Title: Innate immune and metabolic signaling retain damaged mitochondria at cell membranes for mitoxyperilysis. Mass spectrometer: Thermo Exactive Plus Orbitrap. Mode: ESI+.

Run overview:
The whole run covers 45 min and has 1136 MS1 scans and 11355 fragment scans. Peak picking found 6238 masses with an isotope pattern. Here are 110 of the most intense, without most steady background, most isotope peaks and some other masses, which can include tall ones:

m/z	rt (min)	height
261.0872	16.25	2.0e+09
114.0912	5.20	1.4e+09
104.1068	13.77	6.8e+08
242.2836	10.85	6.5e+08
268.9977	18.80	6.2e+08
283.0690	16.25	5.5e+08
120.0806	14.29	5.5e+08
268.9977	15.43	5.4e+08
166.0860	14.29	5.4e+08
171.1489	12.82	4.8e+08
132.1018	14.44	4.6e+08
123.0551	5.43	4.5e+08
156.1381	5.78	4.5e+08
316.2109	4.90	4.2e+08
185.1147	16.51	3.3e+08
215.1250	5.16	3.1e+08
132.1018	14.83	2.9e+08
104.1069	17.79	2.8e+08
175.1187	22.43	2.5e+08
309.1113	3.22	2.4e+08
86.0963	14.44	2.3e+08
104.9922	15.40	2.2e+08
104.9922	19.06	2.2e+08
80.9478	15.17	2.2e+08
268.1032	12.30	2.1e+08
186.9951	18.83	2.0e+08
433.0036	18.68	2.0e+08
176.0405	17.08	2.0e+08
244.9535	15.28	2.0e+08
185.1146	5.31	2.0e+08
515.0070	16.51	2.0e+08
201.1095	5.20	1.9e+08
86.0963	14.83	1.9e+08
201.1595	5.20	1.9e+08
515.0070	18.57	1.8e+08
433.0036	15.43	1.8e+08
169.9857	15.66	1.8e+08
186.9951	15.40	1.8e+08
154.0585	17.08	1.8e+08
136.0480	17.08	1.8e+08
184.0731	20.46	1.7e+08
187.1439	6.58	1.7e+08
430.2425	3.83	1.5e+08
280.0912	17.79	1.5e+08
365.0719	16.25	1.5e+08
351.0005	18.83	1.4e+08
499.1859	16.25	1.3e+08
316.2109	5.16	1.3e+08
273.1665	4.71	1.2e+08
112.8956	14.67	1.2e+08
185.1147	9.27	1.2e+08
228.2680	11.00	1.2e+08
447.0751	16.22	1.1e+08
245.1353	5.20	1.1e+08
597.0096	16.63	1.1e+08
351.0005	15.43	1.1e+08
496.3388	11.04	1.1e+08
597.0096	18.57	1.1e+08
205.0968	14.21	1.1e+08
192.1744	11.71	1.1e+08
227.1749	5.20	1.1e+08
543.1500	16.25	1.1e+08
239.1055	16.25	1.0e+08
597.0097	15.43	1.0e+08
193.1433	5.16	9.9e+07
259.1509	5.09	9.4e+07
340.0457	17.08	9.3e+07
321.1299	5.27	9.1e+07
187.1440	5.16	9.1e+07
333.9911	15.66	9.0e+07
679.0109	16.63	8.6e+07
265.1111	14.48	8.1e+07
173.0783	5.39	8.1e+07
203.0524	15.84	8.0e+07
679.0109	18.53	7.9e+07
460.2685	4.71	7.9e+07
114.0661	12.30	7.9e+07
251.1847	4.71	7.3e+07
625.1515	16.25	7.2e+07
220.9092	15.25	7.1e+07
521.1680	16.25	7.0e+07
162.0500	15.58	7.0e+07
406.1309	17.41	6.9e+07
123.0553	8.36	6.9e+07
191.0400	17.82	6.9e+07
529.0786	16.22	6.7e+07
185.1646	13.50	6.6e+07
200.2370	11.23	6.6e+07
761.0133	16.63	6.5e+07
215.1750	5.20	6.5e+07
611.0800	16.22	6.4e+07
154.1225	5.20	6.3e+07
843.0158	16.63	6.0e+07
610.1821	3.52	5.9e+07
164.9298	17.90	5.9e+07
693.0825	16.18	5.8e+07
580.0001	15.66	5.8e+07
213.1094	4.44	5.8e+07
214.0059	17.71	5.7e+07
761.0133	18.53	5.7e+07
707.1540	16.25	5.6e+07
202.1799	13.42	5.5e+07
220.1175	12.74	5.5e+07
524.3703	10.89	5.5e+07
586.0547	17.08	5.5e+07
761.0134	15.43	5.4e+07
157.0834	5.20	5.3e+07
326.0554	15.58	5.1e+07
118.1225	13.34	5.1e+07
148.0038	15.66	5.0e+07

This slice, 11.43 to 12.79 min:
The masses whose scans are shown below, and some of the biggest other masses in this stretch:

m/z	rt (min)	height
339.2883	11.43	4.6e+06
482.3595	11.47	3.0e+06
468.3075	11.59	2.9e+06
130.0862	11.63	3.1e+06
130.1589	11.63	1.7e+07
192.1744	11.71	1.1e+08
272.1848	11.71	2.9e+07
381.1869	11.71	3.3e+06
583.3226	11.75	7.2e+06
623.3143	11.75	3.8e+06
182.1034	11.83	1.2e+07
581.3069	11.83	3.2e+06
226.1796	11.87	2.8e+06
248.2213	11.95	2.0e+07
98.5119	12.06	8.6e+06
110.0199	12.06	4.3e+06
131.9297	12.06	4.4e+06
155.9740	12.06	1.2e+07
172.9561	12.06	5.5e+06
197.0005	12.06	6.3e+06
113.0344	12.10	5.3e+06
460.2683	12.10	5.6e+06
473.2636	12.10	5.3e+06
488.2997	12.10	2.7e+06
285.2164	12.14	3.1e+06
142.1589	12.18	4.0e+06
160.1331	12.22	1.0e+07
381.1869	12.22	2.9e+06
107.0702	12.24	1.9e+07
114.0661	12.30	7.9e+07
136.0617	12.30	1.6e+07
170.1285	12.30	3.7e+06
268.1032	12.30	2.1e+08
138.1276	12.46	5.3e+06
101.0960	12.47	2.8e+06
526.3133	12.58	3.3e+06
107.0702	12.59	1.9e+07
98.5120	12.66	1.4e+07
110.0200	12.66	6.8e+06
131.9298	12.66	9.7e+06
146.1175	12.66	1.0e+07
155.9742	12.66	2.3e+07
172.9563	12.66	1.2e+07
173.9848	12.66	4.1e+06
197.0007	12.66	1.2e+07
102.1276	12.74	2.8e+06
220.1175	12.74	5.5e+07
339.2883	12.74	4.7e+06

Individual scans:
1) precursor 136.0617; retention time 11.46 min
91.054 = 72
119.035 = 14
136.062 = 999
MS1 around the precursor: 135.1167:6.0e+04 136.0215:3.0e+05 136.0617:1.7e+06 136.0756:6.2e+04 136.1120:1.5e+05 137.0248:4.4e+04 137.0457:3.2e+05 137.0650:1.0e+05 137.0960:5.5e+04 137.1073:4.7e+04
The ion is C5H6N5+. A better scan would help confirm this.

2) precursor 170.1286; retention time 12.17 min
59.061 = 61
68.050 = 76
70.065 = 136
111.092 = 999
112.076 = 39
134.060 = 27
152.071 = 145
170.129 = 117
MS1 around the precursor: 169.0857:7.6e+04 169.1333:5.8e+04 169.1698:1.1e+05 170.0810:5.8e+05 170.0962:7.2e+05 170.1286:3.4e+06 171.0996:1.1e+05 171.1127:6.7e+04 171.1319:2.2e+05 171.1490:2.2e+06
The ion is C8H16N3O+. (p = 0.96).
Assigned peaks: 170.129 precursor; 111.092 C6H11N2+ loss of C2H5NO; 70.065 C4H8N+; 68.050 C4H6N+; 59.061 C2H7N2+

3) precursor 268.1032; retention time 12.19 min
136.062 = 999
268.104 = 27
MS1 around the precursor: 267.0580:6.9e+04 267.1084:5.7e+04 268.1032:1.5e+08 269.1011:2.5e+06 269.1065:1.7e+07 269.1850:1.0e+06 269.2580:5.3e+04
C10H13N5O4, seen as [M+H]+; assigned to Adenosine, Nc1ncnc2c1ncn2C1OC(CO)C(O)C1O. (p = 0.91). Class: Purine nucleosides.
Ranked candidates for C10H13N5O4 [M+H]+: Adenosine, Nc1ncnc2c1ncn2C1OC(CO)C(O)C1O (0.91); something else (0.09)
Assigned peaks: 268.104 precursor; 136.062 C5H6N5+ protonated adenine

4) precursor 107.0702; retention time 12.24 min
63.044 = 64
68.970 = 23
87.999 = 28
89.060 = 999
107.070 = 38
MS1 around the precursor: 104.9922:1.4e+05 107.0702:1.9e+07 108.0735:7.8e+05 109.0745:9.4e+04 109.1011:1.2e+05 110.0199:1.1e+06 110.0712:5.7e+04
The ion is C4H11O3+. (p = 1.00).
Ranked candidates for C4H10O3 [M+H]+: Diethylene glycol, OCCOCCO (0.11); 1,2,4-Butanetriol, OCCC(O)CO (0.09); 3-methoxypropane-1,2-diol, COCC(O)CO (0.04); something else (0.76)
Assigned peaks: 107.070 precursor; 89.060 C4H9O2+ loss of H2O; 63.044 C2H7O2+ loss of C2H4O

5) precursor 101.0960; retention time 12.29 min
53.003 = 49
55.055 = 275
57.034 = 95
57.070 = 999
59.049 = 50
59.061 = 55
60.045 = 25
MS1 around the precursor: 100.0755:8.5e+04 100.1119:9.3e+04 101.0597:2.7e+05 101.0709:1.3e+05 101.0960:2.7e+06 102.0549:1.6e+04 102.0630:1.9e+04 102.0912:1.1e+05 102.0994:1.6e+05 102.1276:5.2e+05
Likely formula C6H12O ([M+H]+, ion C6H13O+). (p = 0.90).
Ranked candidates: n-Butyl vinyl ether, C=COCCCC as [M+H]+ (0.09); 2-Butoxyethanol, CCCCOCCO as [M+H-H2O]+ (0.04); 1-ethenoxy-2-methylpropane, C=COCC(C)C as [M+H]+ (0.04); 3-methylpentanal, CCC(C)CC=O as [M+H]+ (0.03); 3,3-Dimethylbutyraldehyde, CC(C)(C)CC=O as [M+H]+ (0.03); something else (0.77)
Assigned peaks: 59.049 C3H7O+ loss of C3H6; 57.070 C4H9+ loss of C2H4O; 57.034 C3H5O+ loss of C3H8; 55.055 C4H7+ loss of C2H6O

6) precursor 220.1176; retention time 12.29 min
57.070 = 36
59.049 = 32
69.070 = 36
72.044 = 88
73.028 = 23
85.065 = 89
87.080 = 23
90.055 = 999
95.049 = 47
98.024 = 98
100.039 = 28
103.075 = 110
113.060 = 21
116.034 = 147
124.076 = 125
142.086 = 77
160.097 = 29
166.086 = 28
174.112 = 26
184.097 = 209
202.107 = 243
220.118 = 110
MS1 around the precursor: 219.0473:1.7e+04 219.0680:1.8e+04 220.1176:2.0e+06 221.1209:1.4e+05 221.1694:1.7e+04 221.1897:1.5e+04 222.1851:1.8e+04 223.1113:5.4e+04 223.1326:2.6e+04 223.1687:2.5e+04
[M+H]+ of pantothenic acid (C9H17NO5); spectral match. CC(C)(CO)C(O)C(=O)NCCC(=O)O Regioisomers cannot be ruled out by MS2.
Assigned peaks: 220.118 precursor; 202.107 C9H16NO4+ loss of H2O; 184.097 C9H14NO3+ loss of 2 H2O; 174.112 C8H16NO3+ loss of CH2O2; 166.086 C9H12NO2+ loss of 3 H2O; 160.097 C7H14NO3+ (*CNC(=O)C(O)C(C)(C)CO); 142.086 C7H12NO2+ loss of C2H6O3; 124.076 C7H10NO+; 116.034 C4H6NO3+ (*C(=O)NCCC(=O)O); 113.060 C6H9O2+; 103.075 C5H11O2+ (*C(O)C(C)(C)CO); 100.039 C4H6NO2+; 98.024 C4H4NO2+; 95.049 C6H7O+; 90.055 C3H8NO2+; 87.080 C5H11O+; 85.065 C5H9O+; 73.028 C3H5O2+; 72.044 C3H6NO+; 69.070 C5H9+; 59.049 C3H7O+; 57.070 C4H9+

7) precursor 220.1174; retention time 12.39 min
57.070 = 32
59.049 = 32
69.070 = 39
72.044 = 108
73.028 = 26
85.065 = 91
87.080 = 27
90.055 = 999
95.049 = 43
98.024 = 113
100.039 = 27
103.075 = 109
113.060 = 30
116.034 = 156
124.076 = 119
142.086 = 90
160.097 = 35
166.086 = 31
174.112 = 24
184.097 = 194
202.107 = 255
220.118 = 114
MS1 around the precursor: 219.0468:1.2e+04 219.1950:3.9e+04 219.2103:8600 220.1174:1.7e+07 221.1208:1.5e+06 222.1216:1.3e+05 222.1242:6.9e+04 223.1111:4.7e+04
pantothenic acid, C9H17NO5, [M+H]+, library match (level 2). SMILES CC(C)(CO)C(O)C(=O)NCCC(=O)O.
Assigned peaks: 220.118 precursor; 202.107 C9H16NO4+ loss of H2O; 184.097 C9H14NO3+ loss of 2 H2O; 174.112 C8H16NO3+ loss of CH2O2; 166.086 C9H12NO2+ loss of 3 H2O; 160.097 C7H14NO3+ (*CNC(=O)C(O)C(C)(C)CO); 142.086 C7H12NO2+ loss of C2H6O3; 124.076 C7H10NO+; 116.034 C4H6NO3+ (*C(=O)NCCC(=O)O); 113.060 C6H9O2+; 103.075 C5H11O2+ (*C(O)C(C)(C)CO); 100.039 C4H6NO2+; 98.024 C4H4NO2+; 95.049 C6H7O+; 90.055 C3H8NO2+; 87.080 C5H11O+; 85.065 C5H9O+; 73.028 C3H5O2+; 72.044 C3H6NO+; 69.070 C5H9+; 59.049 C3H7O+; 57.070 C4H9+

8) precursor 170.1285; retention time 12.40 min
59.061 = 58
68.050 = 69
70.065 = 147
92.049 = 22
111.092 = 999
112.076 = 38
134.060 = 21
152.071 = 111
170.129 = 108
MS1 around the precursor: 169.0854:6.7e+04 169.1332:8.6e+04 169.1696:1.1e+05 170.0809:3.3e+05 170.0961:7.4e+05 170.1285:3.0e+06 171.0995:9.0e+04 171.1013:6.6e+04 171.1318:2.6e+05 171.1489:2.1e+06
The ion is C8H16N3O+. (p = 0.96).
Assigned peaks: 170.129 precursor; 111.092 C6H11N2+ loss of C2H5NO; 70.065 C4H8N+; 68.050 C4H6N+; 59.061 C2H7N2+

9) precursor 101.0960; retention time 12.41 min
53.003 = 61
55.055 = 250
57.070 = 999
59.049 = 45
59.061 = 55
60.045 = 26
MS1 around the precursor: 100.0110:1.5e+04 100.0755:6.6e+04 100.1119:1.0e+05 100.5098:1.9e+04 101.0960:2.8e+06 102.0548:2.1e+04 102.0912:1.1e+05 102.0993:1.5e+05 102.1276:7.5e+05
Likely formula C6H12O ([M+H]+, ion C6H13O+). (p = 0.91).
Ranked candidates: n-Butyl vinyl ether, C=COCCCC as [M+H]+ (0.09); 2-Butoxyethanol, CCCCOCCO as [M+H-H2O]+ (0.04); 1-ethenoxy-2-methylpropane, C=COCC(C)C as [M+H]+ (0.04); 3-methylpentanal, CCC(C)CC=O as [M+H]+ (0.03); 3,3-Dimethylbutyraldehyde, CC(C)(C)CC=O as [M+H]+ (0.03); something else (0.77)
Assigned peaks: 59.049 C3H7O+ loss of C3H6; 57.070 C4H9+ loss of C2H4O; 55.055 C4H7+ loss of C2H6O

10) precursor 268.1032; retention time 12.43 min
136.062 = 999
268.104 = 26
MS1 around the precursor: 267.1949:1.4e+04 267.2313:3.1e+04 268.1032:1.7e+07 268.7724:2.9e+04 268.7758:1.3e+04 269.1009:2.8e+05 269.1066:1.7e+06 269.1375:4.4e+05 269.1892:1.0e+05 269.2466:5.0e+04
C10H13N5O4, seen as [M+H]+; assigned to Adenosine, Nc1ncnc2c1ncn2C1OC(CO)C(O)C1O. (p = 0.91).
Ranked candidates for C10H13N5O4 [M+H]+: Adenosine, Nc1ncnc2c1ncn2C1OC(CO)C(O)C1O (0.91); something else (0.09)
Assigned peaks: 268.104 precursor; 136.062 C5H6N5+ protonated adenine

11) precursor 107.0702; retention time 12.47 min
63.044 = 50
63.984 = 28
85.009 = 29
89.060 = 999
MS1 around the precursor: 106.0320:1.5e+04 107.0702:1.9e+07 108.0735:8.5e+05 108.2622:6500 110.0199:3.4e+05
The ion is C4H11O3+. (p = 1.00).
Ranked candidates for C4H10O3 [M+H]+: Diethylene glycol, OCCOCCO (0.14); 1,2,4-Butanetriol, OCCC(O)CO (0.08); 3-methoxypropane-1,2-diol, COCC(O)CO (0.03); something else (0.75)
Assigned peaks: 89.060 C4H9O2+ loss of H2O; 63.044 C2H7O2+ loss of C2H4O

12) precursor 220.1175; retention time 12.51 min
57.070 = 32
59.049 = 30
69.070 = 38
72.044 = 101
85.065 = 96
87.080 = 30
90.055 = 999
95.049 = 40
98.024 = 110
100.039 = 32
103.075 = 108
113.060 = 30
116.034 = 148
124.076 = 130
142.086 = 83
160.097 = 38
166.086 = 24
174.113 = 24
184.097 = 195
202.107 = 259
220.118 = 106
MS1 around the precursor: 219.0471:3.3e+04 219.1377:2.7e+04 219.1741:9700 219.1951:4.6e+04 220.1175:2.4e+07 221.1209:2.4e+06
Level 2: pantothenic acid | C9H17NO5 | [M+H]+ | C(=O)(NCCC(=O)O)C(O)C(C)(C)CO.
Assigned peaks: 220.118 precursor; 202.107 C9H16NO4+ loss of H2O; 184.097 C9H14NO3+ loss of 2 H2O; 174.113 C8H16NO3+ loss of CH2O2; 166.086 C9H12NO2+ loss of 3 H2O; 160.097 C7H14NO3+ (*CNC(=O)C(O)C(C)(C)CO); 142.086 C7H12NO2+ loss of C2H6O3; 124.076 C7H10NO+; 116.034 C4H6NO3+ (*C(=O)NCCC(=O)O); 113.060 C6H9O2+; 103.075 C5H11O2+ (*C(O)C(C)(C)CO); 100.039 C4H6NO2+; 98.024 C4H4NO2+; 95.049 C6H7O+; 90.055 C3H8NO2+; 87.080 C5H11O+; 85.065 C5H9O+; 72.044 C3H6NO+; 69.070 C5H9+; 59.049 C3H7O+; 57.070 C4H9+

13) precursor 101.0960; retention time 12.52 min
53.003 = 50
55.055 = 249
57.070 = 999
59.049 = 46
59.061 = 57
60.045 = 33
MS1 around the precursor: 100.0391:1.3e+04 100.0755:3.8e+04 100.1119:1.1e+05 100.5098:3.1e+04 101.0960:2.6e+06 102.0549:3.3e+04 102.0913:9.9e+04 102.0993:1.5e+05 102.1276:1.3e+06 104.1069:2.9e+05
Likely formula C6H12O ([M+H]+, ion C6H13O+). (p = 0.91).
Ranked candidates: n-Butyl vinyl ether, C=COCCCC as [M+H]+ (0.09); 2-Butoxyethanol, CCCCOCCO as [M+H-H2O]+ (0.04); 1-ethenoxy-2-methylpropane, C=COCC(C)C as [M+H]+ (0.04); 3-methylpentanal, CCC(C)CC=O as [M+H]+ (0.03); 3,3-Dimethylbutyraldehyde, CC(C)(C)CC=O as [M+H]+ (0.03); something else (0.77)
Assigned peaks: 59.049 C3H7O+ loss of C3H6; 57.070 C4H9+ loss of C2H4O; 55.055 C4H7+ loss of C2H6O

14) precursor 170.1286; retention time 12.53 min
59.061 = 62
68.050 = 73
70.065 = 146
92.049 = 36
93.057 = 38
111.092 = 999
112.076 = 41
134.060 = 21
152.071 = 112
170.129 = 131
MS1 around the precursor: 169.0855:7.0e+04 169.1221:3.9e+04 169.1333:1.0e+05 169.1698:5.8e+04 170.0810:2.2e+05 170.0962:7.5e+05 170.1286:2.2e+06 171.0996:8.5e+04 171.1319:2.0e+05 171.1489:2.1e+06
The ion is C8H16N3O+. (p = 0.96).
Assigned peaks: 170.129 precursor; 112.076 C6H10NO+ loss of C2H6N2; 111.092 C6H11N2+ loss of C2H5NO; 70.065 C4H8N+; 68.050 C4H6N+; 59.061 C2H7N2+

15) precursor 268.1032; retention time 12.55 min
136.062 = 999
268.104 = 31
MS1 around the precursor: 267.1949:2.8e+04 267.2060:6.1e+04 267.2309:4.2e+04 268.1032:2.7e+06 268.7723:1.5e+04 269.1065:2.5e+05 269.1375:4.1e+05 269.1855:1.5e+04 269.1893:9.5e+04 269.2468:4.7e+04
C10H13N5O4, seen as [M+H]+; assigned to Adenosine, Nc1ncnc2c1ncn2C1OC(CO)C(O)C1O. (p = 0.91).
Ranked candidates for C10H13N5O4 [M+H]+: Adenosine, Nc1ncnc2c1ncn2C1OC(CO)C(O)C1O (0.91); something else (0.09)
Assigned peaks: 268.104 precursor; 136.062 C5H6N5+ protonated adenine

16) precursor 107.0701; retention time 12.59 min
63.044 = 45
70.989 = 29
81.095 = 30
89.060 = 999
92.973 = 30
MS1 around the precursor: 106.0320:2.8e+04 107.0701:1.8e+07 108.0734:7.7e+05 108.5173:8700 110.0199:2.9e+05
Likely formula C4H10O3 ([M+H]+, ion C4H11O3+). (p = 0.77).
Ranked candidates for C4H10O3 [M+H]+: Diethylene glycol, OCCOCCO (0.41); 1,2,4-Butanetriol, OCCC(O)CO (0.19); 3-methoxypropane-1,2-diol, COCC(O)CO (0.09); something else (0.31)
Assigned peaks: 89.060 C4H9O2+ loss of H2O; 63.044 C2H7O2+ loss of C2H4O

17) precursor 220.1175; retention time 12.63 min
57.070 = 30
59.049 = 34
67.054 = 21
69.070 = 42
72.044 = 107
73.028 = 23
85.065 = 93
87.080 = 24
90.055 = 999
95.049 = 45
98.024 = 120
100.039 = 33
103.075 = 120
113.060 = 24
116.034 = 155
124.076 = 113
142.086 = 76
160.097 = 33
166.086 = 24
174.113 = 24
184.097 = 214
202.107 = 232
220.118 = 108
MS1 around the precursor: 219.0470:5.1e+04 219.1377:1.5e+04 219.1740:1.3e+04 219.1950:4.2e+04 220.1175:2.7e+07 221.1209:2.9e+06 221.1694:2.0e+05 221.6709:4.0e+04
C9H17NO5, seen as [M+H]+. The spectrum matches pantothenic acid, C(C)(C)(CO)C(O)C(=O)NCCC(=O)O (MSI level 2).
Assigned peaks: 220.118 precursor; 202.107 C9H16NO4+ loss of H2O; 184.097 C9H14NO3+ loss of 2 H2O; 174.113 C8H16NO3+ loss of CH2O2; 166.086 C9H12NO2+ loss of 3 H2O; 160.097 C7H14NO3+ (*CNC(=O)C(O)C(C)(C)CO); 142.086 C7H12NO2+ loss of C2H6O3; 124.076 C7H10NO+; 116.034 C4H6NO3+ (*C(=O)NCCC(=O)O); 113.060 C6H9O2+; 103.075 C5H11O2+ (*C(O)C(C)(C)CO); 100.039 C4H6NO2+; 98.024 C4H4NO2+; 95.049 C6H7O+; 90.055 C3H8NO2+; 87.080 C5H11O+; 85.065 C5H9O+; 73.028 C3H5O2+; 72.044 C3H6NO+; 69.070 C5H9+; 67.054 C5H7+; 59.049 C3H7O+; 57.070 C4H9+

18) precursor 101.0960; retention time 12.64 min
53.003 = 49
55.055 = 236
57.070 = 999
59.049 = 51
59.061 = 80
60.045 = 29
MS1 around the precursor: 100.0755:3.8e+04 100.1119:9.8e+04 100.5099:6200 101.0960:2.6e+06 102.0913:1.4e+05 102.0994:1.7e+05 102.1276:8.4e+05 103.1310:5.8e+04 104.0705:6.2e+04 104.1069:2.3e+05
Likely formula C6H12O ([M+H]+, ion C6H13O+). (p = 0.91).
Ranked candidates: n-Butyl vinyl ether, C=COCCCC as [M+H]+ (0.09); 2-Butoxyethanol, CCCCOCCO as [M+H-H2O]+ (0.04); 1-ethenoxy-2-methylpropane, C=COCC(C)C as [M+H]+ (0.04); 3-methylpentanal, CCC(C)CC=O as [M+H]+ (0.03); 3,3-Dimethylbutyraldehyde, CC(C)(C)CC=O as [M+H]+ (0.03); something else (0.77)
Assigned peaks: 59.049 C3H7O+ loss of C3H6; 57.070 C4H9+ loss of C2H4O; 55.055 C4H7+ loss of C2H6O

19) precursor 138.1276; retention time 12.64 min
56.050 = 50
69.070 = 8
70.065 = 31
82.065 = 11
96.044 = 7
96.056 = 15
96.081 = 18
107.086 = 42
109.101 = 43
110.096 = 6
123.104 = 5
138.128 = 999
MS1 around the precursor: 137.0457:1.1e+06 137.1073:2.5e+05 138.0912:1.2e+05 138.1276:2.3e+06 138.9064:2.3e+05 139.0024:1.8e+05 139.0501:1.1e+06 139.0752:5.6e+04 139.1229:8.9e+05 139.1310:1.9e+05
The ion is C9H16N+. (p = 0.95).
Assigned peaks: 138.128 precursor; 110.096 C7H12N+ loss of C2H4; 109.101 C8H13+ loss of CH3N; 107.086 C8H11+ loss of CH5N; 96.081 C6H10N+ loss of C3H6; 82.065 C5H8N+ loss of C4H8; 70.065 C4H8N+ loss of C5H8; 69.070 C5H9+ loss of C4H7N; 56.050 C3H6N+ loss of C6H10

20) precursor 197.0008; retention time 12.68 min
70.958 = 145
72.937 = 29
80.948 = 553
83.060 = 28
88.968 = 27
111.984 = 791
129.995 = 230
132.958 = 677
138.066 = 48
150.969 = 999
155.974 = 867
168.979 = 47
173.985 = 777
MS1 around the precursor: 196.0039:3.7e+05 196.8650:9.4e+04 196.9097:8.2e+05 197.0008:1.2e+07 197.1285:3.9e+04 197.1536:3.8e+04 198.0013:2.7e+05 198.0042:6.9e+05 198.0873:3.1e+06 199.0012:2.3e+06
Reads as inorganic or metal-containing ion. (p = 0.80)

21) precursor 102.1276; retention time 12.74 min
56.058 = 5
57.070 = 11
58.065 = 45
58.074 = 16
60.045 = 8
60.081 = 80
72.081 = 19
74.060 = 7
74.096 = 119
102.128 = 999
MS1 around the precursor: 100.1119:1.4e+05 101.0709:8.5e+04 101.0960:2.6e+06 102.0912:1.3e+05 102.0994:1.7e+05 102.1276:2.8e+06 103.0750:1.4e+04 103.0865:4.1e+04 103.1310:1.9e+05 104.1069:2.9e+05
The ion is C6H16N+. (p = 0.98). Class: Organonitrogen compounds. A better scan would help confirm this.
Assigned peaks: 102.128 precursor; 74.096 C4H12N+ loss of C2H4; 72.081 C4H10N+ loss of C2H6; 60.081 C3H10N+ loss of C3H6; 58.065 C3H8N+ loss of C3H8; 57.070 C4H9+ loss of C2H7N

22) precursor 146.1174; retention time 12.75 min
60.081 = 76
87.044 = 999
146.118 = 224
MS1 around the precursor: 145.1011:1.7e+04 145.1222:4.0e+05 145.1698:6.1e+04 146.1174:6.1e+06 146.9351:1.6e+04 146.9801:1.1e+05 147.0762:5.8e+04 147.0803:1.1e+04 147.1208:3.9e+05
The ion is C7H16NO2+. (p = 1.00).
Ranked candidates for C7H16NO2 [M]+: Deoxycarnitine, C[N+](C)(C)CCCC(=O)O (0.41); Acetylcholine, CC(=O)OCC[N+](C)(C)C (0.32); something else (0.27)
Assigned peaks: 146.118 precursor; 87.044 C4H7O2+ loss of C3H9N; 60.081 C3H10N+ loss of C4H6O2

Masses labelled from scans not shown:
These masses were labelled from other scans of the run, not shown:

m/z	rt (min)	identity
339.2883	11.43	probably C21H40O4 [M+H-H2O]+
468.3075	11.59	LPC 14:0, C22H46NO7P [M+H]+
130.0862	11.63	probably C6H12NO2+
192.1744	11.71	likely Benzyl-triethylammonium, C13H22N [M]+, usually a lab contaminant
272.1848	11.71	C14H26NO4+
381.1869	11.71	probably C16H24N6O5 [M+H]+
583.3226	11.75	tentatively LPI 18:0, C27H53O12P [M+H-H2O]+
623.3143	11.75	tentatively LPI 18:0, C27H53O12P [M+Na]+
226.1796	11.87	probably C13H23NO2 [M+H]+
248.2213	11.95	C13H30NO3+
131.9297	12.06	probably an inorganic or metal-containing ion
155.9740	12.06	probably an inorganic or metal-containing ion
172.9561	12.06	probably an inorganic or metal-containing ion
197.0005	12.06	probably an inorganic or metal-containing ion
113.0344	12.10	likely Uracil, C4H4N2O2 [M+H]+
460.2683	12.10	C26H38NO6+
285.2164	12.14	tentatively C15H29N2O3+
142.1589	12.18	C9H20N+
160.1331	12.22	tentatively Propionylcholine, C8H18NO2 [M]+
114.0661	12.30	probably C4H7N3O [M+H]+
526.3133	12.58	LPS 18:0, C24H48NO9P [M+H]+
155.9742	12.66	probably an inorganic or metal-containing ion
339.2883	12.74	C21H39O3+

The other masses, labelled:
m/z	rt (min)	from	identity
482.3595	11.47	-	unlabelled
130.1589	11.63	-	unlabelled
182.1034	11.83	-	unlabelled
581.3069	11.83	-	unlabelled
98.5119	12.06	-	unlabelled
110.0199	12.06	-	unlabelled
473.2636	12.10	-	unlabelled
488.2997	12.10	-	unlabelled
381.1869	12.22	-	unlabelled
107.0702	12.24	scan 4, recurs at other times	C4H11O3+ (perhaps background, or a peak's tail)
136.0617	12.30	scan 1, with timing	C5H6N5+, probably an in-source fragment of the molecule that gives 268.1032 (Adenosine)
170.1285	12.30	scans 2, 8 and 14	C8H16N3O+
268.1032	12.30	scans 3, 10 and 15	Adenosine, C10H13N5O4 [M+H]+
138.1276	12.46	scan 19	C9H16N+
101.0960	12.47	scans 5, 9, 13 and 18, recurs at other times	probably C6H12O [M+H]+ (perhaps background, or a peak's tail)
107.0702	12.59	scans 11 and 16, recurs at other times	probably C4H10O3 [M+H]+ (perhaps background, or a peak's tail)
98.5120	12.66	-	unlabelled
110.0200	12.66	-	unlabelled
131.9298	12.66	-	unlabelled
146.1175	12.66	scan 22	C7H16NO2+
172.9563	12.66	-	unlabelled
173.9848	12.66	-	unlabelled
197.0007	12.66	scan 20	probably an inorganic or metal-containing ion
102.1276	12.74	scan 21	probably C6H16N+
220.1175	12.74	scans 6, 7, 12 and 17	putatively pantothenic acid, C9H17NO5 [M+H]+

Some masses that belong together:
- At 12.30 min, 2 masses probably come from one molecule, Adenosine (C10H13N5O4): 268.1032 [M+H]+ and 136.0617 fragment.